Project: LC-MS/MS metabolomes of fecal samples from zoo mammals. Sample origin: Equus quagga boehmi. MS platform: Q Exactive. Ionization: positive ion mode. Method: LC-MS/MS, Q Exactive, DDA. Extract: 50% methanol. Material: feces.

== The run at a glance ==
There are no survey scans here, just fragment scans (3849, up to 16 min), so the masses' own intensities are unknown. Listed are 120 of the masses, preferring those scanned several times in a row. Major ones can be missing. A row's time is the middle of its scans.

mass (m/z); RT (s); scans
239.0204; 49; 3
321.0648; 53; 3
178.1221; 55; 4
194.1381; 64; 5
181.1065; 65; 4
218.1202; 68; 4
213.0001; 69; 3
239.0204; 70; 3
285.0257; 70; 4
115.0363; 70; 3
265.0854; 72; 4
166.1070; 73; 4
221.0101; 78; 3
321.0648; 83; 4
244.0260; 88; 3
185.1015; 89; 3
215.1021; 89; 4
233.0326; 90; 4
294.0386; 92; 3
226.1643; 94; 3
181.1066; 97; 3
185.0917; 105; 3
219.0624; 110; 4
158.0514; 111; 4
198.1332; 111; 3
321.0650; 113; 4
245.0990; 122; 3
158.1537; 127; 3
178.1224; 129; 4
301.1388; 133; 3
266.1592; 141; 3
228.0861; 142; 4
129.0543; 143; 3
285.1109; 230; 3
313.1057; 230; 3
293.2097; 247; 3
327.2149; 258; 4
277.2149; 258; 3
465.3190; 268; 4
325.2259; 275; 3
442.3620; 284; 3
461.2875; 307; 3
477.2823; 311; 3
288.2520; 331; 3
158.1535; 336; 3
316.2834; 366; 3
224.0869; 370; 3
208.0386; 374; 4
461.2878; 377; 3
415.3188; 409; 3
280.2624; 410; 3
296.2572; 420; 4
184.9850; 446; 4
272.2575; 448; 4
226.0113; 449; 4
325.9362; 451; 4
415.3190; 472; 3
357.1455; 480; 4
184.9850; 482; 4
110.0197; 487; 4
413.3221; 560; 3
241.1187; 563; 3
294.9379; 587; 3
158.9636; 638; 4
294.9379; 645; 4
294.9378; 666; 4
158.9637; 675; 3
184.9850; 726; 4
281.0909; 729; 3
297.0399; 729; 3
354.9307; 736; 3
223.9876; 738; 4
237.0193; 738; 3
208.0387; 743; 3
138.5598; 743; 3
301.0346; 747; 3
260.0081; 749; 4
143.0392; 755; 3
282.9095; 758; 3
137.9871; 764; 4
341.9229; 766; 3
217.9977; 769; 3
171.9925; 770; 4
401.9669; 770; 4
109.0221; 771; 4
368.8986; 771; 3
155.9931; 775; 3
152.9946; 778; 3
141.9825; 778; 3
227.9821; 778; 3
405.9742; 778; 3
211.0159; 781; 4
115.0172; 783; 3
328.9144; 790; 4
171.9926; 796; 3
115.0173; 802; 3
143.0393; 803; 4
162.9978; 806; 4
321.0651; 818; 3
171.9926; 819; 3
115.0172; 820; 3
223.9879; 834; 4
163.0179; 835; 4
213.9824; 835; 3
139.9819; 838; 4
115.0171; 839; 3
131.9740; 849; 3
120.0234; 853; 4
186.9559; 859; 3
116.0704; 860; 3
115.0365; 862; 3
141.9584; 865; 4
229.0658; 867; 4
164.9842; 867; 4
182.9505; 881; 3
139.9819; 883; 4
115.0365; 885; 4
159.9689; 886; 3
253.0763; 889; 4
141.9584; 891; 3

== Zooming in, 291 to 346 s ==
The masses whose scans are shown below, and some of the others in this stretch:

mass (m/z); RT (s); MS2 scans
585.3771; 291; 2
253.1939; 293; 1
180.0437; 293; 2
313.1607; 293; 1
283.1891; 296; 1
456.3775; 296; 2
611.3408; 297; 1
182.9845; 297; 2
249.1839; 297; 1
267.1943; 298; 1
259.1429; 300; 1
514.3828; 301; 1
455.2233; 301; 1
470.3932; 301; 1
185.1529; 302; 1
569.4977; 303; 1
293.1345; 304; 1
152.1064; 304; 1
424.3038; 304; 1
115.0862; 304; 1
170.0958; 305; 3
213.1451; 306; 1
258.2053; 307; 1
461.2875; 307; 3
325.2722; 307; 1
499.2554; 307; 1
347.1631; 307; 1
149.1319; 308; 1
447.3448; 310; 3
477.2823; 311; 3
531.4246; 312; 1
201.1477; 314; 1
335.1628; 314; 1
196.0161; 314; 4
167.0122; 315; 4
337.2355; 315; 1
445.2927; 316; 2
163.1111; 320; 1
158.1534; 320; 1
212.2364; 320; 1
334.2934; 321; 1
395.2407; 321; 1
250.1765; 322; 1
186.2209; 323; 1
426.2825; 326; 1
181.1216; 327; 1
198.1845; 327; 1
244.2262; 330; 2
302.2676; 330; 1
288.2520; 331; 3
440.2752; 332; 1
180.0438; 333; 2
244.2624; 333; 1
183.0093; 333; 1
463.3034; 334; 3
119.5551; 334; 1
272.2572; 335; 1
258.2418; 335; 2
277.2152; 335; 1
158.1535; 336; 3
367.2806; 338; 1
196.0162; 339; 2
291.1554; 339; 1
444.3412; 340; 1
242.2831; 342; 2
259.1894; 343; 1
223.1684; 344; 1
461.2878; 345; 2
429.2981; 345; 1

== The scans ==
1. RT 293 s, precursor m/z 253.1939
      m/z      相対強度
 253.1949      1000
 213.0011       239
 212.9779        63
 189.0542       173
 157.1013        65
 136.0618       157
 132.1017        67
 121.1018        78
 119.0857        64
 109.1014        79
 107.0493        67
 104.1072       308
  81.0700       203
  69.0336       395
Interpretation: Tentative composition C19H25+. May be an in-source fragment.

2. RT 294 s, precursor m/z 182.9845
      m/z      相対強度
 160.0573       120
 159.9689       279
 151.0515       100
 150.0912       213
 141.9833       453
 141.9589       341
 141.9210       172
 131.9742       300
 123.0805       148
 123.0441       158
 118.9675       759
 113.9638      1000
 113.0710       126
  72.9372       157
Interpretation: Likely inorganic or metal-containing ion. Confidence 0.80.

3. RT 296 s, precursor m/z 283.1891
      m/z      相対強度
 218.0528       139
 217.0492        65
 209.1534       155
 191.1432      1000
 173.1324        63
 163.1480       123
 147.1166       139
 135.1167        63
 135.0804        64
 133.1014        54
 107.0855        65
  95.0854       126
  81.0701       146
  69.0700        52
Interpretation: Likely formula C16H26O4 ([M+H]+, ion C16H27O4+). Confidence 0.87.
Peaks:
  209.1534 C13H21O2+
  191.1432 C13H19O+
  173.1324 C13H17+
  163.1480 C12H19+
  147.1166 C11H15+
  135.1167 C10H15+
  135.0804 C9H11O+
  133.1014 C10H13+
  107.0855 C8H11+
  95.0854 C7H11+
  81.0701 C6H9+
  69.0700 C5H9+

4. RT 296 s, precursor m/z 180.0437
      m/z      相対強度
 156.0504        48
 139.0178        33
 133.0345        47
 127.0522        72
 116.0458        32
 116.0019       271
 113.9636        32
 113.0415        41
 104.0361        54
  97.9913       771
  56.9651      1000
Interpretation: Reads as calcium adduct ion (CaC6H10N3O+). Confidence 0.94.

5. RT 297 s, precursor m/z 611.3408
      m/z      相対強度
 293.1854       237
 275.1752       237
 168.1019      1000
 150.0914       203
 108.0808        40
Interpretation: Tentative composition C33H47N4O7+. Confidence 0.82. Class: Tetrapyrroles and derivatives. This scan alone may not settle the call.
Peaks:
  293.1854 C16H25N2O3+
  275.1752 C16H23N2O2+
  168.1019 C9H14NO2+
  150.0914 C9H12NO+

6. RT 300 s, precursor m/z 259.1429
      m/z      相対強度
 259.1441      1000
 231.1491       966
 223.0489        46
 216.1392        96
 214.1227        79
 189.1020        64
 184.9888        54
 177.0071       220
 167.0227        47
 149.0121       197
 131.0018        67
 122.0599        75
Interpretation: Tentative composition C15H19N2O2+. Confidence 0.73.
Peaks:
  259.1441 C15H19N2O2+ precursor
  231.1491 C14H19N2O+
  216.1392 C14H18NO+
  214.1227 C14H16NO+
  189.1020 C11H13N2O+
  122.0599 C7H8NO+

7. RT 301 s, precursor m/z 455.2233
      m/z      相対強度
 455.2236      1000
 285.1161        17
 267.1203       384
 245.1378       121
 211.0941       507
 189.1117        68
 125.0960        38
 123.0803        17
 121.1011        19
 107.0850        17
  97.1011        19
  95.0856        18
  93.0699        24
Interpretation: Tentative composition C21H36NaO9+.
Peaks:
  455.2236 C21H36NaO9+ precursor
  267.1203 C12H20NaO5+
  245.1378 C12H21O5+
  211.0941 C9H16NaO4+
  189.1117 C9H17O4+
  125.0960 C8H13O+
  93.0699 C7H9+

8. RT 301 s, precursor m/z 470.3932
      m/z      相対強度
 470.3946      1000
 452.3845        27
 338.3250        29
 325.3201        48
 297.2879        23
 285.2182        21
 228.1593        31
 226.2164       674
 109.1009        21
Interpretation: Likely formula C26H51N3O4 ([M+H]+, ion C26H52N3O4+). This scan alone may not settle the call. Confidence 0.77.
Peaks:
  470.3946 C26H52N3O4+ precursor
  452.3845 C26H50N3O3+
  325.3201 C20H41N2O+
  228.1593 C12H22NO3+
  226.2164 C14H28NO+

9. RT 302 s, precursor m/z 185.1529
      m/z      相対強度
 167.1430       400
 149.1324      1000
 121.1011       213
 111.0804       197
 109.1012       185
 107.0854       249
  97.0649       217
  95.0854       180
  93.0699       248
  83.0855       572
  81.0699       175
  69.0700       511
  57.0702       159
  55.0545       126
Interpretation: [M+H]+ of C11H20O2; probably delta-Undecalactone, CCCCCCC1CCCC(=O)O1 or a near isomer. Confidence 0.72. Class: Lactones.
Peaks:
  167.1430 C11H19O+
  149.1324 C11H17+
  121.1011 C9H13+
  111.0804 C7H11O+
  109.1012 C8H13+
  107.0854 C8H11+
  97.0649 C6H9O+
  95.0854 C7H11+
  93.0699 C7H9+
  83.0855 C6H11+
  81.0699 C6H9+
  69.0700 C5H9+
  57.0702 C4H9+
  55.0545 C4H7+
Ranked candidates:
  delta-Undecalactone, CCCCCCC1CCCC(=O)O1 as [M+H]+: 0.23
  3S-hydroxy-undecanoic acid, CCCCCCCCC(O)CC(=O)O as [M+H-H2O]+: 0.05
  gamma-Undecalactone, CCCCCCCC1CCC(=O)O1 as [M+H]+: 0.05
  CCCCCCC1(C)CCC(=O)O1 as [M+H]+: 0.04
  something else: 0.63

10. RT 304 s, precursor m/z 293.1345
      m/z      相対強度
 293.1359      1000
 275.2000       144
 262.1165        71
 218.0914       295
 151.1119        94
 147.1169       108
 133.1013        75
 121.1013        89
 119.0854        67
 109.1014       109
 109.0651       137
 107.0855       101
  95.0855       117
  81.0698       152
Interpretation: Tentative composition C14H22NaO5+. Confidence 0.56.
Peaks:
  293.1359 C14H22NaO5+ precursor
  262.1165 C13H19NaO4+•
  218.0914 C11H15NaO3+•
  151.1119 C10H15O+
  147.1169 C11H15+
  133.1013 C10H13+
  121.1013 C9H13+
  119.0854 C9H11+
  109.1014 C8H13+
  109.0651 C7H9O+
  107.0855 C8H11+
  95.0855 C7H11+
  81.0698 C6H9+

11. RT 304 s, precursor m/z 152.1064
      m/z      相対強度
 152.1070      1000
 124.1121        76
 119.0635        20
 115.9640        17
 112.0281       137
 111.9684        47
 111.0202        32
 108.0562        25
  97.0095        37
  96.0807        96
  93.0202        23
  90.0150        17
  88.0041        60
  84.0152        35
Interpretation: Tentative composition C9H14NO+. The call may need more than this one scan.

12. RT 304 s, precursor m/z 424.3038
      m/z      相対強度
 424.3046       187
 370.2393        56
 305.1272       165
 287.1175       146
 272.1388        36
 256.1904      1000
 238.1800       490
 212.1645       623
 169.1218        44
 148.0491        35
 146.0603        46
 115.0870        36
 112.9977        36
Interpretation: Tentative composition C24H42NO5+. Confidence 0.66.
Peaks:
  424.3046 C24H42NO5+ precursor
  256.1904 C14H26NO3+
  238.1800 C14H24NO2+
  212.1645 C12H22NO2+
  169.1218 C10H17O2+
  146.0603 C9H8NO+

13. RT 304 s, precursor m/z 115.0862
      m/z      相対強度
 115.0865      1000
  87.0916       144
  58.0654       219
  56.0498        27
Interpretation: Tentatively 1,3-Dimethyl-2-imidazolidinone, CN1CCN(C)C1=O (C5H10N2O, [M+H]+). Confidence 0.68.
Peaks:
  115.0865 C5H11N2O+ precursor
  87.0916 C4H11N2+
  58.0654 C3H8N+
  56.0498 C3H6N+
Ranked candidates for C5H10N2O [M+H]+:
  1,3-Dimethyl-2-imidazolidinone, CN1CCN(C)C1=O: 0.68
  1-methylpiperazin-2-one, CN1CCNCC1=O: 0.07
  something else: 0.25

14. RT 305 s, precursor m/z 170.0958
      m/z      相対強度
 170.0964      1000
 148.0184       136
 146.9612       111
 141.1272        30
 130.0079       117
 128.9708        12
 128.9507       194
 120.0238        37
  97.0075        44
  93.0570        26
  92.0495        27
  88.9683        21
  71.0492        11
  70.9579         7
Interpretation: Tentative composition C12H12N+.

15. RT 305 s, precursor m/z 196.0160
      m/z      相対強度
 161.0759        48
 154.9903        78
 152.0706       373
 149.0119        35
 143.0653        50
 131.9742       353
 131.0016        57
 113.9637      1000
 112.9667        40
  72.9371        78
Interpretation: Reads as iron adduct ion (FeC6H10N3O+). Confidence 0.86.

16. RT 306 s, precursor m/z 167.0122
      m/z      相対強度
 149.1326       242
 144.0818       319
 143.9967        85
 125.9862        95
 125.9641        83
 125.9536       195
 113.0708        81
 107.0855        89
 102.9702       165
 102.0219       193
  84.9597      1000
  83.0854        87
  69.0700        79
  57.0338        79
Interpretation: Likely inorganic or metal-containing ion. This scan alone may not settle the call. Confidence 0.78.

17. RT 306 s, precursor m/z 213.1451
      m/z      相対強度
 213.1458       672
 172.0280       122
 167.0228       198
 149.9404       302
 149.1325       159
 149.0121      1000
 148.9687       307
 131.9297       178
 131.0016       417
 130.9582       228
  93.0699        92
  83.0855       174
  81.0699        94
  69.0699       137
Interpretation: Likely inorganic or metal-containing ion. This scan alone may not settle the call. Confidence 0.75.

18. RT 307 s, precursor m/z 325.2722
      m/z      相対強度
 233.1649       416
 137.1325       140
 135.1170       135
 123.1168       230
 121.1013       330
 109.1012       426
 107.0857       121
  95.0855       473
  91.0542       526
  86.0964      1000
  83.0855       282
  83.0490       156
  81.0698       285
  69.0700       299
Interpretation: Small ions: 137.1325 C10H17+, 135.1170 C10H15+, 123.1168 C9H15+, 121.1013 C9H13+, 109.1012 C8H13+, 107.0857 C8H11+, 95.0855 C7H11+, 91.0542 C7H7+, 86.0964 C5H12N+, 83.0855 C6H11+, 83.0490 C5H7O+, 81.0698 C6H9+, 69.0700 C5H9+. Commonly read as 91.0542 (benzyl or tropylium), 86.0964 (leucine or isoleucine immonium), though other structures fit. No confident formula. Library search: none.

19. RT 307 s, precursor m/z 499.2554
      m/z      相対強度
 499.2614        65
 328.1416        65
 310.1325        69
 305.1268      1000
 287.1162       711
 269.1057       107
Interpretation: Ranked ion formulas (unconfirmed): C29H36N2NaO4+ 0.18. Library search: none.

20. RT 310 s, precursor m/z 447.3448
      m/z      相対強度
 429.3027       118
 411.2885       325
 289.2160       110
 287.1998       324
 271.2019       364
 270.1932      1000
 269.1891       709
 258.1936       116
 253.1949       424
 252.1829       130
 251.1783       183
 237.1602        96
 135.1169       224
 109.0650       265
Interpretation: Composition C28H47O4+; not identified further. This scan alone may not settle the call. Some main peaks are unassigned, so the spectrum may be mixed.

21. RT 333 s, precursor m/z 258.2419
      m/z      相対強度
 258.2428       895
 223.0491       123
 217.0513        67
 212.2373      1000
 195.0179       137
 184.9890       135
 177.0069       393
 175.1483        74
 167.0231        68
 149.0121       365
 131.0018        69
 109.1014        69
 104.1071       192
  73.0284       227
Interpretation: Likely formula C15H31NO2 ([M+H]+, ion C15H32NO2+). Confidence 0.98. Class: Carboxylic acids and derivatives.
Peaks:
  258.2428 C15H32NO2+ precursor
  212.2373 C14H30N+
  109.1014 C8H13+
  104.1071 C5H14NO+
  73.0284 C3H5O2+
Ranked candidates for C15H31NO2 [M+H]+:
  2-(dodecylamino)propanoic acid, CCCCCCCCCCCCNC(C)C(=O)O: 0.16
  something else: 0.84

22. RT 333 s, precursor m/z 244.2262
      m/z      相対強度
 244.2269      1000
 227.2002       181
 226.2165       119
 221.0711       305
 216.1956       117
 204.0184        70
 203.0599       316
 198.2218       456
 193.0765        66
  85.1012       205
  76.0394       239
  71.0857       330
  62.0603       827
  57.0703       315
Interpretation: Level 3: NAE 12:0 | C14H29NO2 | [M+H]+. Branching and the place of the chain on the backbone are not determined.
Peaks:
  244.2269 C14H30NO2+ precursor
  227.2002 C14H27O2+
  226.2165 C14H28NO+
  216.1956 C12H26NO2+
  198.2218 C13H28N+
  85.1012 C6H13+
  76.0394 C2H6NO2+
  71.0857 C5H11+
  62.0603 C2H8NO+
  57.0703 C4H9+

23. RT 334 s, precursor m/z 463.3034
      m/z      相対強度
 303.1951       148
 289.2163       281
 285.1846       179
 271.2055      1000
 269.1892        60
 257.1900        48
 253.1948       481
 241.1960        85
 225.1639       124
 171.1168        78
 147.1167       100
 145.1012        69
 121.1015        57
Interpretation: Composition C27H43O6+; not identified further. Confidence 1.00. Class: Steroids and steroid derivatives.
Peaks:
  303.1951 C19H27O3+
  289.2163 C19H29O2+
  285.1846 C19H25O2+
  271.2055 C19H27O+
  269.1892 C19H25O+
  257.1900 C18H25O+
  253.1948 C19H25+
  241.1960 C18H25+
  225.1639 C17H21+
  171.1168 C13H15+
  147.1167 C11H15+
  145.1012 C11H13+
  121.1015 C9H13+

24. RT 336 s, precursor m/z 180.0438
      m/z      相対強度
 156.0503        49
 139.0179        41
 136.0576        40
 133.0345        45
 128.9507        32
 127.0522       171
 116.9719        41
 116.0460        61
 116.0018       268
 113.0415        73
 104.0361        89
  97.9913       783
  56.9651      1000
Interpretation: Reads as calcium adduct ion (CaC6H10N3O+). Confidence 0.94.

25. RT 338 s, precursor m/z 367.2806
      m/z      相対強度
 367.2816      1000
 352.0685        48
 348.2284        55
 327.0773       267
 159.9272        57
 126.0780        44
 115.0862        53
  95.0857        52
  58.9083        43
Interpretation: Small ions: 115.0862 C5H11N2O+, 95.0857 C7H11+. No confident formula. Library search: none.

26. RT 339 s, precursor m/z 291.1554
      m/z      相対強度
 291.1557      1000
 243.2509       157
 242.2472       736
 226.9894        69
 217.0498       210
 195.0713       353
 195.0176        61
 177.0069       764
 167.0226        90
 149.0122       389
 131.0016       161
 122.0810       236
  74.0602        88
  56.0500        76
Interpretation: Composition C15H24NaO4+; not identified further. This ion alone may not settle the call.

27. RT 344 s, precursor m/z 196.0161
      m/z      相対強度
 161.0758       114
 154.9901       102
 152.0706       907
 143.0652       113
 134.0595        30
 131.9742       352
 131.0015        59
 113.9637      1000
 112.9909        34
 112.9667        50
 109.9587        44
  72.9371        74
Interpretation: Reads as iron adduct ion (FeC6H10N3O+). Confidence 0.86.

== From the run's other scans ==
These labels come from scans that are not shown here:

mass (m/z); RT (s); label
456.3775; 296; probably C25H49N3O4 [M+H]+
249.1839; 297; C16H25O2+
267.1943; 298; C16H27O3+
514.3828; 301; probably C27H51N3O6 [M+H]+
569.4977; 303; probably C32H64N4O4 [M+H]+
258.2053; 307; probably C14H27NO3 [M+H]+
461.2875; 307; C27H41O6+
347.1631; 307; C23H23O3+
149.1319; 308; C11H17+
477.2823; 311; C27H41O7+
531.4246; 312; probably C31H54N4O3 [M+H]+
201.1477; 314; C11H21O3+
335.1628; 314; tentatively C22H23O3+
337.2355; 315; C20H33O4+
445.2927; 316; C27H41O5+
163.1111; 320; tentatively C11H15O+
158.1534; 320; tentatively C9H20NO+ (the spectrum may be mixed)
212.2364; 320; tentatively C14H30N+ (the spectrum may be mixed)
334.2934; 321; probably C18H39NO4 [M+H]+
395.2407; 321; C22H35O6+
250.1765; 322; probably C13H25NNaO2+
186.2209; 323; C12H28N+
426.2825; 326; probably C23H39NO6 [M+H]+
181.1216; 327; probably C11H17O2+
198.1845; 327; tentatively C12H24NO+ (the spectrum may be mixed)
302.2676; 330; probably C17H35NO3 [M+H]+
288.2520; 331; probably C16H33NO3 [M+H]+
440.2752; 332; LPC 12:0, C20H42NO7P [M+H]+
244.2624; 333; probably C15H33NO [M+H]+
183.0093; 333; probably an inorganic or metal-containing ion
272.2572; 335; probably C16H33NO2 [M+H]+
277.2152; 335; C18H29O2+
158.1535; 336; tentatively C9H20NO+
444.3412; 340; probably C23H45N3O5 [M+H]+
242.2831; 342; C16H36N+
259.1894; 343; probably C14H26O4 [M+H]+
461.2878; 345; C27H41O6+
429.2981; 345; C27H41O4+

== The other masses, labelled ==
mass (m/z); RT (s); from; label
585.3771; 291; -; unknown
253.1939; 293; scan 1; tentatively C19H25+
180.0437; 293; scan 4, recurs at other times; probably a calcium adduct ion (perhaps background, or a peak's tail)
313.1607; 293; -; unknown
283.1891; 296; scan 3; probably C16H26O4 [M+H]+
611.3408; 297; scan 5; tentatively C33H47N4O7+
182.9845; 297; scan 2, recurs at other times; probably an inorganic or metal-containing ion (perhaps background, or a peak's tail)
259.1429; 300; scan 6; tentatively C15H19N2O2+
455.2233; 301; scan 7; tentatively C21H36NaO9+
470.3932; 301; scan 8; probably C26H51N3O4 [M+H]+
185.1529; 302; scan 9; likely delta-Undecalactone or an isomer, C11H20O2 [M+H]+
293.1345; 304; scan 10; tentatively C14H22NaO5+
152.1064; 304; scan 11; tentatively C9H14NO+
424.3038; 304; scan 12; tentatively C24H42NO5+
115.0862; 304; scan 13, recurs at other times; tentatively 1,3-Dimethyl-2-imidazolidinone, C5H10N2O [M+H]+ (perhaps background, or a peak's tail)
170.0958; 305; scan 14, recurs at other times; tentatively C12H12N+ (perhaps background, or a peak's tail)
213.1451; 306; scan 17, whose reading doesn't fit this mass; unknown
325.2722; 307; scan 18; unknown
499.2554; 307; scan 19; unknown
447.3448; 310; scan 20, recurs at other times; probably C28H47O4+ (the spectrum may be mixed) (perhaps background, or a peak's tail)
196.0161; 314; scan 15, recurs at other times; probably an iron adduct ion (perhaps background, or a peak's tail)
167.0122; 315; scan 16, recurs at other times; probably an inorganic or metal-containing ion (perhaps background, or a peak's tail)
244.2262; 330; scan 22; NAE 12:0, C14H29NO2 [M+H]+
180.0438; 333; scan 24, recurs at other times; probably a calcium adduct ion (perhaps background, or a peak's tail)
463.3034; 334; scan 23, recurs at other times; C27H43O6+ (perhaps background, or a peak's tail)
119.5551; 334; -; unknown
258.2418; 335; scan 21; probably C15H31NO2 [M+H]+
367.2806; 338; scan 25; unknown
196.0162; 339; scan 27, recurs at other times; probably an iron adduct ion (perhaps background, or a peak's tail)
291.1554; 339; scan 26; probably C15H24NaO4+
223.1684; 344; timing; probably [M+H-2H2O]+ of the molecule that gives 259.1894 (C14H26O4)

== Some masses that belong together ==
- At 343 s, 2 masses probably come from one molecule, C14H26O4: 259.1894 [M+H]+ and 223.1684 [M+H-2H2O]+.